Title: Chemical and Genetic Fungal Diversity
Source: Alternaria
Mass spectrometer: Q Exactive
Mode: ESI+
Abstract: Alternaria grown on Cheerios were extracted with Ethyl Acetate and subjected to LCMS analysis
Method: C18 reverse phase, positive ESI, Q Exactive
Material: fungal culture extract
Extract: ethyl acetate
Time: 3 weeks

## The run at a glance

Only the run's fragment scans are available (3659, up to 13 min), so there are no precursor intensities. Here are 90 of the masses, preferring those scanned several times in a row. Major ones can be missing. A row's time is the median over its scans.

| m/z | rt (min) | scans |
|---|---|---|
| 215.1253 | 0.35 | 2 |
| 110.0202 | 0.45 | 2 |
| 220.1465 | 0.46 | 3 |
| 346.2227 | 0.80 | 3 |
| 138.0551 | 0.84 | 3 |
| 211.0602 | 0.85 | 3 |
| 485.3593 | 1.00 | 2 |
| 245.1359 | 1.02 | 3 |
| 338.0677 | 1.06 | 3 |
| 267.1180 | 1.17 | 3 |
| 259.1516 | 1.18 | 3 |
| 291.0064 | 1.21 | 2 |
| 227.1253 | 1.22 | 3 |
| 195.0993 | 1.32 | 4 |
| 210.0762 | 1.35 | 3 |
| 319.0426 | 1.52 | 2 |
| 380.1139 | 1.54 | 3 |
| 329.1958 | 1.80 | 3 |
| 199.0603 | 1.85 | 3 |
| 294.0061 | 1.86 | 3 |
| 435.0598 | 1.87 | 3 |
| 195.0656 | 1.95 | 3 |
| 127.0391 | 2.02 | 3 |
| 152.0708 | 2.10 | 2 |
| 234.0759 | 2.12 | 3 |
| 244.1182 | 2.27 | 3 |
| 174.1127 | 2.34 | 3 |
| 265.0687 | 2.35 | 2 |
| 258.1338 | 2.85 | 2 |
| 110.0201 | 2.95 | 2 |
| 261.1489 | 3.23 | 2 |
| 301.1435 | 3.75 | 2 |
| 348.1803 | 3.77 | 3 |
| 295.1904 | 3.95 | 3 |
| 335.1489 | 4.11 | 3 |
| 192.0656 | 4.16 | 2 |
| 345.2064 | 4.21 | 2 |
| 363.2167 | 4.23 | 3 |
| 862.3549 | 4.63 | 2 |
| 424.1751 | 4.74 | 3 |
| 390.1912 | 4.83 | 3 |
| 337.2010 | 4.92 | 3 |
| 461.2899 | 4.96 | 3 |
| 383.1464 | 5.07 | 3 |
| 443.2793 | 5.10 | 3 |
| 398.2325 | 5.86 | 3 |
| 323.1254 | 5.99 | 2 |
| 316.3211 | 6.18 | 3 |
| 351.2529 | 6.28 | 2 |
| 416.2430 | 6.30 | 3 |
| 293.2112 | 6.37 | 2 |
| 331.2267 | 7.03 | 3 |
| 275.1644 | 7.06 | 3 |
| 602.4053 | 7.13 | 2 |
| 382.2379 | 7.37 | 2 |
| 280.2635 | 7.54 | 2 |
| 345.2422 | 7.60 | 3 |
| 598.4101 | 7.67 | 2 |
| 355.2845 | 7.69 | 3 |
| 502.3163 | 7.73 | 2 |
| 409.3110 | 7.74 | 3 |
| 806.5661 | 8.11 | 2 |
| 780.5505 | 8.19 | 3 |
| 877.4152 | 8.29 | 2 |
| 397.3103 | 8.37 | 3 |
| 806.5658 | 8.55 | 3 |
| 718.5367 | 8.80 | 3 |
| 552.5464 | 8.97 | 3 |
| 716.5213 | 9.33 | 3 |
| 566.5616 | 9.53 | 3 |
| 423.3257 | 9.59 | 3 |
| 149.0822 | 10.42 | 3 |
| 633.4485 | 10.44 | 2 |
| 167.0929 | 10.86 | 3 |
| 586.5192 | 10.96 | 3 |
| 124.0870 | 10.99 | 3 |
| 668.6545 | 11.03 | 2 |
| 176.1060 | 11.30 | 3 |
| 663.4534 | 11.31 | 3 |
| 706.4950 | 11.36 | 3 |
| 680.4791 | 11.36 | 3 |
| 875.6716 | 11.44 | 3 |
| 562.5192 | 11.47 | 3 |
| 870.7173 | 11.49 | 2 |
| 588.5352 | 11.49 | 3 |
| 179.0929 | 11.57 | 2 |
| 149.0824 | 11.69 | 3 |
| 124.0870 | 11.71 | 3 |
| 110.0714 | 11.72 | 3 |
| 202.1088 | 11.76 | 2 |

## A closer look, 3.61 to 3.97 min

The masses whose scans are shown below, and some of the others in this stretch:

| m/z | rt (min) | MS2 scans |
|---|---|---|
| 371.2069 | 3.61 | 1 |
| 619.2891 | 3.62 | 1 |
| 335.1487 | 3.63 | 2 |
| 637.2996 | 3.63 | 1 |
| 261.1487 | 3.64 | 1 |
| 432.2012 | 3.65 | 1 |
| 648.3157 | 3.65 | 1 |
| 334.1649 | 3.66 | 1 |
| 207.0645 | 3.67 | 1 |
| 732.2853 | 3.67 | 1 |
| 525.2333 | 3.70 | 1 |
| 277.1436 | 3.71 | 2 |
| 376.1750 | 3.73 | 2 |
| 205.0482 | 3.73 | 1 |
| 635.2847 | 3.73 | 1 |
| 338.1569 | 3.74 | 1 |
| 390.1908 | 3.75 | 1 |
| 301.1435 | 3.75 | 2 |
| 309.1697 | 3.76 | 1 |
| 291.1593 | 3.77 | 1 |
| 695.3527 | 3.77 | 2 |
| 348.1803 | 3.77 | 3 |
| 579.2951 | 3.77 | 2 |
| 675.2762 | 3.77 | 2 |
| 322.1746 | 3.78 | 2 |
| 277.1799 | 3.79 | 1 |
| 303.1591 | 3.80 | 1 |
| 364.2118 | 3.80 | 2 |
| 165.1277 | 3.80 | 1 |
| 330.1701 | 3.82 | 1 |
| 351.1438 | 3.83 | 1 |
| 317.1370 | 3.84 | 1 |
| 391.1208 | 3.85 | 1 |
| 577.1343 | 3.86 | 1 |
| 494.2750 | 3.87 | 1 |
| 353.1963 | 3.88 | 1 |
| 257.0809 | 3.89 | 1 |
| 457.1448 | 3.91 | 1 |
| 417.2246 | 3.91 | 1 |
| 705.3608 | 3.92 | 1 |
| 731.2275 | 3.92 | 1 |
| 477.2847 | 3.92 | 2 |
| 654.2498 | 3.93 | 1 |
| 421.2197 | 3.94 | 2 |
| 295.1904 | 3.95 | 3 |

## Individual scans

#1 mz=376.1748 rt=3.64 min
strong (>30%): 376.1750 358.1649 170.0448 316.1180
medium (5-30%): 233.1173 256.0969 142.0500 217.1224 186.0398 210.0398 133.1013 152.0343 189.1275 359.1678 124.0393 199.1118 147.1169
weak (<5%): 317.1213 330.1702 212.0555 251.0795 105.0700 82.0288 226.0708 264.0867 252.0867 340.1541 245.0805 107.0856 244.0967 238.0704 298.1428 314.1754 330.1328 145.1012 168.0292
Ion formula C20H26NO6+; adduct and structure open. (p = 0.99).
Peak formulas, by exact mass: 82.0288: C4H4NO+; 105.0700: C8H9+; 107.0856: C8H11+; 124.0393: C6H6NO2+; 133.1013: C10H13+; 142.0500: C6H8NO3+; 145.1012: C11H13+; 147.1169: C11H15+; 152.0343: C7H6NO3+; 168.0292: C7H6NO4+; 170.0448: C7H8NO4+; 186.0398: C7H8NO5+; 189.1275: C13H17O+; 199.1118: C14H15O+; 210.0398: C9H8NO5+; 212.0555: C9H10NO5+; 217.1224: C14H17O2+; 226.0708: C10H12NO5+; 233.1173: C14H17O3+; 238.0704: C11H12NO5+; 244.0967: C14H14NO3+; 245.0805: C14H13O4+; 252.0867: C12H14NO5+; 256.0969: C15H14NO3+; 264.0867: C13H14NO5+; 314.1754: C19H24NO3+ (CH2O3 lost); 316.1180: C17H18NO5+ (C3H8O lost); 330.1328: C18H20NO5+ (C2H6O lost); 330.1702: C19H24NO4+ (CH2O2 lost); 340.1541: C20H22NO4+ (2 H2O lost); 358.1649: C20H24NO5+ (H2O lost); 376.1750: C20H26NO6+ (precursor)

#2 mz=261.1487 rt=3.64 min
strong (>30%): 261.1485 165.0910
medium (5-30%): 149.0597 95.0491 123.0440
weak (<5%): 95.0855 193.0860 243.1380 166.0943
Ion formula C16H21O3+; adduct and structure open. Possibly formed in the source. (p = 0.99).
Peak formulas, by exact mass: 95.0491: C6H7O+; 95.0855: C7H11+; 123.0440: C7H7O2+; 149.0597: C9H9O2+; 165.0910: C10H13O2+ (C6H8O lost); 193.0860: C11H13O3+ (C5H8 lost); 243.1380: C16H19O2+ (H2O lost); 261.1485: C16H21O3+ (precursor)

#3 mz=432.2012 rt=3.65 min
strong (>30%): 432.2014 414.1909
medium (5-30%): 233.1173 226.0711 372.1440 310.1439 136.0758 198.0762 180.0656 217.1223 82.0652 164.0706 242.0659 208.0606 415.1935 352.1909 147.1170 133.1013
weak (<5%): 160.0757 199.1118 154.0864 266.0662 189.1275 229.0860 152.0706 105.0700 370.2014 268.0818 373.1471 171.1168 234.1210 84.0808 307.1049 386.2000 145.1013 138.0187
Ion formula C23H30NO7+; adduct and structure open. (p = 0.99).
Peak formulas, by exact mass: 82.0652: C5H8N+; 84.0808: C5H10N+; 105.0700: C8H9+; 133.1013: C10H13+; 136.0758: C8H10NO+; 138.0187: C6H4NO3+; 145.1013: C11H13+; 147.1170: C11H15+; 152.0706: C8H10NO2+; 154.0864: C8H12NO2+; 160.0757: C10H10NO+; 164.0706: C9H10NO2+; 171.1168: C13H15+; 180.0656: C9H10NO3+; 189.1275: C13H17O+; 198.0762: C9H12NO4+; 199.1118: C14H15O+; 208.0606: C10H10NO4+; 217.1223: C14H17O2+; 226.0711: C10H12NO5+; 229.0860: C14H13O3+; 233.1173: C14H17O3+; 242.0659: C10H12NO6+; 266.0662: C12H12NO6+; 268.0818: C12H14NO6+; 310.1439: C19H20NO3+; 352.1909: C22H26NO3+ (CH4O4 lost); 370.2014: C22H28NO4+ (CH2O3 lost); 372.1440: C20H22NO6+ (C3H8O lost); 414.1909: C23H28NO6+ (H2O lost); 432.2014: C23H30NO7+ (precursor)

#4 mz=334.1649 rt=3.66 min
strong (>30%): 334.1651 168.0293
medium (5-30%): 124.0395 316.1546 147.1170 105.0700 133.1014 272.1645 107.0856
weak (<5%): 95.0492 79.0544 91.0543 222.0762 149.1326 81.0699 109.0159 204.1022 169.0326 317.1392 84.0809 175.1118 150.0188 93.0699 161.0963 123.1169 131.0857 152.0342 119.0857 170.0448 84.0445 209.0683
Ion formula C18H24NO5+; adduct and structure open. (p = 0.91).
Peak formulas, by exact mass: 79.0544: C6H7+; 81.0699: C6H9+; 84.0809: C5H10N+; 91.0543: C7H7+; 95.0492: C6H7O+; 105.0700: C8H9+; 107.0856: C8H11+; 124.0395: C6H6NO2+; 133.1014: C10H13+; 147.1170: C11H15+; 149.1326: C11H17+; 168.0293: C7H6NO4+; 204.1022: C12H14NO2+; 222.0762: C11H12NO4+; 272.1645: C17H22NO2+ (CH2O3 lost); 316.1546: C18H22NO4+ (H2O lost); 317.1392: C18H21O5+ (NH3 lost); 334.1651: C18H24NO5+ (precursor)

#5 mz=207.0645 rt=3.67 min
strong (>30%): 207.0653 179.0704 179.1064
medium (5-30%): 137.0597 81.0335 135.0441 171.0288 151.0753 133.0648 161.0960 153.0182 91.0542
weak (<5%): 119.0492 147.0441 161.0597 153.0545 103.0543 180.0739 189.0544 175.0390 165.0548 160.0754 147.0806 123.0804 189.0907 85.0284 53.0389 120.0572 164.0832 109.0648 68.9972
Ion formula C11H11O4+; adduct and structure open. (p = 0.92).
Peak formulas, by exact mass: 81.0335: C5H5O+; 91.0542: C7H7+; 103.0543: C8H7+; 119.0492: C8H7O+ (C3H4O3 lost); 123.0804: C8H11O+ (C3O3 lost); 133.0648: C9H9O+ (C2H2O3 lost); 135.0441: C8H7O2+ (C3H4O2 lost); 137.0597: C8H9O2+ (C3H2O2 lost); 147.0441: C9H7O2+ (C2H4O2 lost); 151.0753: C9H11O2+ (C2O2 lost); 153.0182: C7H5O4+ (C4H6 lost); 153.0545: C8H9O3+ (C3H2O lost); 161.0597: C10H9O2+ (CH2O2 lost); 165.0548: C9H9O3+ (C2H2O lost); 175.0390: C10H7O3+ (CH4O lost); 179.0704: C10H11O3+ (CO lost); 189.0544: C11H9O3+ (H2O lost); 207.0653: C11H11O4+ (precursor)

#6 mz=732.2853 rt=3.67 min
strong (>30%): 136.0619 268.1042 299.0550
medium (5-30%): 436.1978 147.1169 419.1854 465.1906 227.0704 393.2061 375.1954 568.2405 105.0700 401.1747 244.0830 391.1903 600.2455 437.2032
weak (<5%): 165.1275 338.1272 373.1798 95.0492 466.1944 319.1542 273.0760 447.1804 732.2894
Fragments with one fitting formula: 147.1169 C11H15+, 136.0619 C5H6N5+, 105.0700 C8H9+.

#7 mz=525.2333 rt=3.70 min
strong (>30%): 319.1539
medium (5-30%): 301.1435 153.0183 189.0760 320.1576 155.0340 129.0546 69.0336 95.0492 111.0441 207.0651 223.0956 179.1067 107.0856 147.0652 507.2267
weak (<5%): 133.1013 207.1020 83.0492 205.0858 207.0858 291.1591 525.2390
Ion formula C26H37O11+; adduct and structure open. (p = 0.95).
Peak formulas, by exact mass: 69.0336: C4H5O+; 83.0492: C5H7O+; 95.0492: C6H7O+; 107.0856: C8H11+; 111.0441: C6H7O2+; 129.0546: C6H9O3+; 133.1013: C10H13+; 147.0652: C6H11O4+; 153.0183: C7H5O4+; 155.0340: C7H7O4+; 179.1067: C11H15O2+; 189.0760: C8H13O5+; 205.0858: C12H13O3+; 207.0651: C11H11O4+; 207.1020: C12H15O3+; 223.0956: C12H15O4+; 301.1435: C18H21O4+; 319.1539: C18H23O5+; 525.2390: C26H37O11+ (precursor)

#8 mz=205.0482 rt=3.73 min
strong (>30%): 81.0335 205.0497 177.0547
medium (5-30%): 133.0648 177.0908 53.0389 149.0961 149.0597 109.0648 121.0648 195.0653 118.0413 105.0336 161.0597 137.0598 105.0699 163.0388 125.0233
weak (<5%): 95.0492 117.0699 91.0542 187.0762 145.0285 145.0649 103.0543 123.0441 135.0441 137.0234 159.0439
Ion formula C11H9O4+; adduct and structure open. (p = 0.92).
Peak formulas, by exact mass: 53.0389: C4H5+; 81.0335: C5H5O+; 91.0542: C7H7+; 105.0336: C7H5O+; 105.0699: C8H9+ (C3O4 lost); 117.0699: C9H9+ (C2O4 lost); 121.0648: C8H9O+ (C3O3 lost); 125.0233: C6H5O3+ (C5H4O lost); 133.0648: C9H9O+ (C2O3 lost); 149.0597: C9H9O2+ (C2O2 lost); 161.0597: C10H9O2+ (CO2 lost); 163.0388: C9H7O3+ (C2H2O lost); 177.0547: C10H9O3+ (CO lost); 205.0497: C11H9O4+ (precursor)

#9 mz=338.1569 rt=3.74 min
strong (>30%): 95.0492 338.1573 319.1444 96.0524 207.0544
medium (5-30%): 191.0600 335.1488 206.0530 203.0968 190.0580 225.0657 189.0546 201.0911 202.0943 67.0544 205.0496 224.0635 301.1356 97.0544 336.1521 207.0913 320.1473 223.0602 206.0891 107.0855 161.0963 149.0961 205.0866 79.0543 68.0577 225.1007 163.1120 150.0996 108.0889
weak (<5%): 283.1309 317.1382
Fragments with one fitting formula: 163.1120 C11H15O+, 149.0961 C10H13O+, 107.0855 C8H11+, 95.0492 C6H7O+, 79.0543 C6H7+, 67.0544 C5H7+.

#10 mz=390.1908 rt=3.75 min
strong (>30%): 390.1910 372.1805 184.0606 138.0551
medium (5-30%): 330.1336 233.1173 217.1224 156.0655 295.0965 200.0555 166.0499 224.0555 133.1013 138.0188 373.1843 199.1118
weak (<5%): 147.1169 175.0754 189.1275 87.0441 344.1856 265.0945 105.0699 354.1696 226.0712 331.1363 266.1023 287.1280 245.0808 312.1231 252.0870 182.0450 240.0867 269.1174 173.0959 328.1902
Likely formula C21H27NO6 ([M+H]+, ion C21H28NO6+). (p = 0.96).
Peak formulas, by exact mass: 87.0441: C4H7O2+; 105.0699: C8H9+; 133.1013: C10H13+; 138.0188: C6H4NO3+; 138.0551: C7H8NO2+; 147.1169: C11H15+; 156.0655: C7H10NO3+; 166.0499: C8H8NO3+; 173.0959: C12H13O+; 175.0754: C11H11O2+; 182.0450: C8H8NO4+; 184.0606: C8H10NO4+; 189.1275: C13H17O+; 199.1118: C14H15O+; 200.0555: C8H10NO5+; 217.1224: C14H17O2+; 224.0555: C10H10NO5+; 226.0712: C10H12NO5+; 233.1173: C14H17O3+; 240.0867: C11H14NO5+; 245.0808: C14H13O4+; 252.0870: C12H14NO5+; 266.1023: C13H16NO5+; 269.1174: C17H17O3+; 287.1280: C17H19O4+; 295.0965: C18H15O4+; 312.1231: C18H18NO4+; 328.1902: C20H26NO3+ (CH2O3 lost); 330.1336: C18H20NO5+ (C3H8O lost); 344.1856: C20H26NO4+ (CH2O2 lost); 354.1696: C21H24NO4+ (2 H2O lost); 372.1805: C21H26NO5+ (H2O lost); 390.1910: C21H28NO6+ (precursor)

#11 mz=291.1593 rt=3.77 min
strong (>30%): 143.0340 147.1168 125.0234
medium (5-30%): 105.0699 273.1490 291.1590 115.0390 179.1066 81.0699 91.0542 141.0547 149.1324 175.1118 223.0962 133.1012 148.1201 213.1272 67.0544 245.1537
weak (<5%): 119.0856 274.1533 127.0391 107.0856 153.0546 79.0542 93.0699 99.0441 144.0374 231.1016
Ion formula C17H23O4+; adduct and structure open. (p = 0.99).
Peak formulas, by exact mass: 67.0544: C5H7+; 81.0699: C6H9+; 91.0542: C7H7+; 105.0699: C8H9+; 115.0390: C5H7O3+; 119.0856: C9H11+; 125.0234: C6H5O3+; 133.1012: C10H13+; 141.0547: C7H9O3+; 143.0340: C6H7O4+; 147.1168: C11H15+; 149.1324: C11H17+; 175.1118: C12H15O+; 179.1066: C11H15O2+; 213.1272: C15H17O+ (C2H6O3 lost); 223.0962: C12H15O4+ (C5H8 lost); 245.1537: C16H21O2+ (CH2O2 lost); 273.1490: C17H21O3+ (H2O lost); 291.1590: C17H23O4+ (precursor)

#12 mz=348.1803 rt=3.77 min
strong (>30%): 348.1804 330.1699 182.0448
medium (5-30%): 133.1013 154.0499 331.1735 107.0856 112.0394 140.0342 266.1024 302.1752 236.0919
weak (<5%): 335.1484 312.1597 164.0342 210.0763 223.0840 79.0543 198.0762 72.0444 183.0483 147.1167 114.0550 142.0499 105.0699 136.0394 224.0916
Ion formula C19H26NO5+; adduct and structure open. (p = 1.00).
Peak formulas, by exact mass: 79.0543: C6H7+; 107.0856: C8H11+; 112.0394: C5H6NO2+; 133.1013: C10H13+; 140.0342: C6H6NO3+; 154.0499: C7H8NO3+; 164.0342: C8H6NO3+; 182.0448: C8H8NO4+; 210.0763: C10H12NO4+; 236.0919: C12H14NO4+; 266.1024: C13H16NO5+ (C6H10 lost); 302.1752: C18H24NO3+ (CH2O2 lost); 312.1597: C19H22NO3+ (2 H2O lost); 330.1699: C19H24NO4+ (H2O lost); 348.1804: C19H26NO5+ (precursor)

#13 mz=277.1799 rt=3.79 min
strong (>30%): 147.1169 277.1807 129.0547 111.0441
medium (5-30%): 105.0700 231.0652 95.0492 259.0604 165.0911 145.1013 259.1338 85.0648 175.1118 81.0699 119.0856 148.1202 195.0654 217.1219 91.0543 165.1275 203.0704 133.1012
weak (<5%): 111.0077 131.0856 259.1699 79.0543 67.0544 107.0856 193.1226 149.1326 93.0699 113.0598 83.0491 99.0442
Ion formula C17H25O3+; adduct and structure open. (p = 0.99).
Peak formulas, by exact mass: 67.0544: C5H7+; 79.0543: C6H7+; 81.0699: C6H9+; 85.0648: C5H9O+; 91.0543: C7H7+; 95.0492: C6H7O+; 105.0700: C8H9+; 107.0856: C8H11+; 111.0077: C5H3O3+; 111.0441: C6H7O2+; 119.0856: C9H11+; 129.0547: C6H9O3+; 131.0856: C10H11+; 133.1012: C10H13+; 145.1013: C11H13+; 147.1169: C11H15+; 149.1326: C11H17+; 165.0911: C10H13O2+; 165.1275: C11H17O+; 175.1118: C12H15O+; 193.1226: C12H17O2+ (C5H8O lost); 217.1219: C14H17O2+ (C3H8O lost); 259.1699: C17H23O2+ (H2O lost); 277.1807: C17H25O3+ (precursor)

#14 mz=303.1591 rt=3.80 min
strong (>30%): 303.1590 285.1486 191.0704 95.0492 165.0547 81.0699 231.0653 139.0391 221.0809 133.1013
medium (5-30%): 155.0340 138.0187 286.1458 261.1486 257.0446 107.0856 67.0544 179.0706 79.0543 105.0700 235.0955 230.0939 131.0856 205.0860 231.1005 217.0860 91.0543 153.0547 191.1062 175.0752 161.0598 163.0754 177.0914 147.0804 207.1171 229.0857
Ion formula C18H23O4+; adduct and structure open. (p = 1.00).
Peak formulas, by exact mass: 67.0544: C5H7+; 79.0543: C6H7+; 81.0699: C6H9+; 91.0543: C7H7+; 95.0492: C6H7O+; 105.0700: C8H9+; 107.0856: C8H11+; 131.0856: C10H11+; 133.1013: C10H13+; 139.0391: C7H7O3+; 147.0804: C10H11O+; 153.0547: C8H9O3+; 155.0340: C7H7O4+; 161.0598: C10H9O2+; 163.0754: C10H11O2+; 165.0547: C9H9O3+; 175.0752: C11H11O2+; 177.0914: C11H13O2+; 179.0706: C10H11O3+; 191.0704: C11H11O3+; 191.1062: C12H15O2+; 205.0860: C12H13O3+ (C6H10O lost); 207.1171: C16H15+; 217.0860: C13H13O3+ (C5H10O lost); 221.0809: C12H13O4+ (C6H10 lost); 229.0857: C14H13O3+ (C4H10O lost); 230.0939: C14H14O3+•; 231.0653: C13H11O4+ (C5H12 lost); 261.1486: C16H21O3+ (C2H2O lost); 285.1486: C18H21O3+ (H2O lost); 303.1590: C18H23O4+ (precursor)

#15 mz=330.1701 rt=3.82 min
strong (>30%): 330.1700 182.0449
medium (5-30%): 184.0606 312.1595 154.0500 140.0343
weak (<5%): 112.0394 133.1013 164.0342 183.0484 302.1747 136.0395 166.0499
Ion formula C19H24NO4+; adduct and structure open. (p = 1.00).
Peak formulas, by exact mass: 112.0394: C5H6NO2+; 133.1013: C10H13+; 140.0343: C6H6NO3+; 154.0500: C7H8NO3+; 164.0342: C8H6NO3+; 182.0449: C8H8NO4+; 184.0606: C8H10NO4+; 312.1595: C19H22NO3+ (H2O lost); 330.1700: C19H24NO4+ (precursor)

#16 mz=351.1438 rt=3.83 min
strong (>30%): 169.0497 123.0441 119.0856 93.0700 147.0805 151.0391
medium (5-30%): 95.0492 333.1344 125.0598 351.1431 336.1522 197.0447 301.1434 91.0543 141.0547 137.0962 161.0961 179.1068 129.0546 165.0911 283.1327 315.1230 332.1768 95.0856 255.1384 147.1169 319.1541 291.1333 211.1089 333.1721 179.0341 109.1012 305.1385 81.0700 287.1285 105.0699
Likely formula C18H22O7 ([M+H]+, ion C18H23O7+). (p = 0.84).
Peak formulas, by exact mass: 81.0700: C6H9+; 91.0543: C7H7+; 93.0700: C7H9+; 95.0492: C6H7O+; 95.0856: C7H11+; 105.0699: C8H9+; 109.1012: C8H13+; 119.0856: C9H11+; 123.0441: C7H7O2+; 125.0598: C7H9O2+; 129.0546: C6H9O3+; 137.0962: C9H13O+; 141.0547: C7H9O3+; 147.0805: C10H11O+; 147.1169: C11H15+; 151.0391: C8H7O3+; 161.0961: C11H13O+; 165.0911: C10H13O2+; 169.0497: C8H9O4+; 179.0341: C9H7O4+; 179.1068: C11H15O2+; 197.0447: C9H9O5+; 255.1384: C17H19O2+ (CH4O5 lost); 287.1285: C17H19O4+ (CH2O2 + H2O lost); 305.1385: C17H21O5+ (CH2O2 lost); 315.1230: C18H19O5+ (2 H2O lost); 333.1344: C18H21O6+ (H2O lost); 351.1431: C18H23O7+ (precursor)

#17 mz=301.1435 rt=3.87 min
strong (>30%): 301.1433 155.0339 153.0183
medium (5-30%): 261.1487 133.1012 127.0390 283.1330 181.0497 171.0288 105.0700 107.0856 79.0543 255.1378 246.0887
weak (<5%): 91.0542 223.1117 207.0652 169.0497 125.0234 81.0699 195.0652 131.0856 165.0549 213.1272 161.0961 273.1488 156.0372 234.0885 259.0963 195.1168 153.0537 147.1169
Ion formula C18H21O4+; adduct and structure open. (p = 1.00).
Peak formulas, by exact mass: 79.0543: C6H7+; 81.0699: C6H9+; 91.0542: C7H7+; 105.0700: C8H9+; 107.0856: C8H11+; 125.0234: C6H5O3+; 127.0390: C6H7O3+; 131.0856: C10H11+; 133.1012: C10H13+; 153.0183: C7H5O4+; 155.0339: C7H7O4+; 161.0961: C11H13O+; 165.0549: C9H9O3+; 169.0497: C8H9O4+; 181.0497: C9H9O4+; 195.0652: C10H11O4+; 207.0652: C11H11O4+ (C7H10 lost); 213.1272: C15H17O+ (C3H4O3 lost); 223.1117: C16H15O+ (C2H6O3 lost); 255.1378: C17H19O2+ (CH2O2 lost); 273.1488: C17H21O3+ (CO lost); 283.1330: C18H19O3+ (H2O lost); 301.1433: C18H21O4+ (precursor)

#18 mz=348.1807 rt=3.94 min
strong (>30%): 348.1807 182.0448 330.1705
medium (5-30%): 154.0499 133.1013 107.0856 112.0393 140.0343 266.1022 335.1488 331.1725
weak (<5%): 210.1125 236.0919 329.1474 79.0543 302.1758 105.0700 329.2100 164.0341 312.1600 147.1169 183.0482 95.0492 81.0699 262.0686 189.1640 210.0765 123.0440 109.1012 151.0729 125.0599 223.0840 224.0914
Ion formula C19H26NO5+; adduct and structure open. (p = 1.00).
Peak formulas, by exact mass: 79.0543: C6H7+; 81.0699: C6H9+; 95.0492: C6H7O+; 105.0700: C8H9+; 107.0856: C8H11+; 112.0393: C5H6NO2+; 133.1013: C10H13+; 140.0343: C6H6NO3+; 147.1169: C11H15+; 154.0499: C7H8NO3+; 164.0341: C8H6NO3+; 182.0448: C8H8NO4+; 210.1125: C11H16NO3+; 236.0919: C12H14NO4+; 266.1022: C13H16NO5+ (C6H10 lost); 302.1758: C18H24NO3+ (CH2O2 lost); 312.1600: C19H22NO3+ (2 H2O lost); 330.1705: C19H24NO4+ (H2O lost); 348.1807: C19H26NO5+ (precursor)

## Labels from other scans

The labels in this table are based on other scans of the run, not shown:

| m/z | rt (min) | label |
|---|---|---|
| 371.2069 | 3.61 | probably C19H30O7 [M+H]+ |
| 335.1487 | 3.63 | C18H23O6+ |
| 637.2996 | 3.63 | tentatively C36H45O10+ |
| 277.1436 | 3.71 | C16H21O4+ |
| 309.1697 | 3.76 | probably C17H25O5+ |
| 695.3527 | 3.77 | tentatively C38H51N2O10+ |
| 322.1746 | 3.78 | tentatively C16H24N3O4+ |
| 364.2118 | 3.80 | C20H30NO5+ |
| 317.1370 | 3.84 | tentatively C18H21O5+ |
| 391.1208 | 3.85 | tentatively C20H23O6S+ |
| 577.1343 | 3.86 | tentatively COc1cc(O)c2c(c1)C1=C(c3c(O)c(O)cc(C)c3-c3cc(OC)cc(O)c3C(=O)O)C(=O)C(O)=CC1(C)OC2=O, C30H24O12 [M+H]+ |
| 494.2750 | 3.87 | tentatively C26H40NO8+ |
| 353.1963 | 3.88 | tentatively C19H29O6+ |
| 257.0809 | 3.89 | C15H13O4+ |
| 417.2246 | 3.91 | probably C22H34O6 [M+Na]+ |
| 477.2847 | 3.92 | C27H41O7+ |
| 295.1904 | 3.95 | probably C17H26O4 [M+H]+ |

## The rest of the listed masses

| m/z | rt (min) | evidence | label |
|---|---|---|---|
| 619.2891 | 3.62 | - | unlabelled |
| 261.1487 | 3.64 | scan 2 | C16H21O3+ |
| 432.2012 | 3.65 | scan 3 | C23H30NO7+ |
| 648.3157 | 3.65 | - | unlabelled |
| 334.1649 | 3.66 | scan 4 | C18H24NO5+ |
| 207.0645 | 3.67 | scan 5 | C11H11O4+ |
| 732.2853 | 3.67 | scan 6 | unlabelled |
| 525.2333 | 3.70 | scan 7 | C26H37O11+ |
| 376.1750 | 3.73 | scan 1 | C20H26NO6+ |
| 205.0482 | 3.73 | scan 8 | C11H9O4+ |
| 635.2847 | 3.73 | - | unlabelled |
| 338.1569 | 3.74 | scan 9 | unlabelled |
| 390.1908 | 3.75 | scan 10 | probably C21H27NO6 [M+H]+ |
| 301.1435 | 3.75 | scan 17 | C18H21O4+ |
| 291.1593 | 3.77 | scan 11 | C17H23O4+ |
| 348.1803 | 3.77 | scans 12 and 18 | C19H26NO5+ |
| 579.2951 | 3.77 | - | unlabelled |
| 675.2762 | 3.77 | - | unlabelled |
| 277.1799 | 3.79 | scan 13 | C17H25O3+ |
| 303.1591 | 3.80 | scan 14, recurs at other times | C18H23O4+ (perhaps background, or a peak's tail) |
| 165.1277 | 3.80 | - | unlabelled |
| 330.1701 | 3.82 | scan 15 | C19H24NO4+ |
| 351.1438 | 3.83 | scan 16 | probably C18H22O7 [M+H]+ |
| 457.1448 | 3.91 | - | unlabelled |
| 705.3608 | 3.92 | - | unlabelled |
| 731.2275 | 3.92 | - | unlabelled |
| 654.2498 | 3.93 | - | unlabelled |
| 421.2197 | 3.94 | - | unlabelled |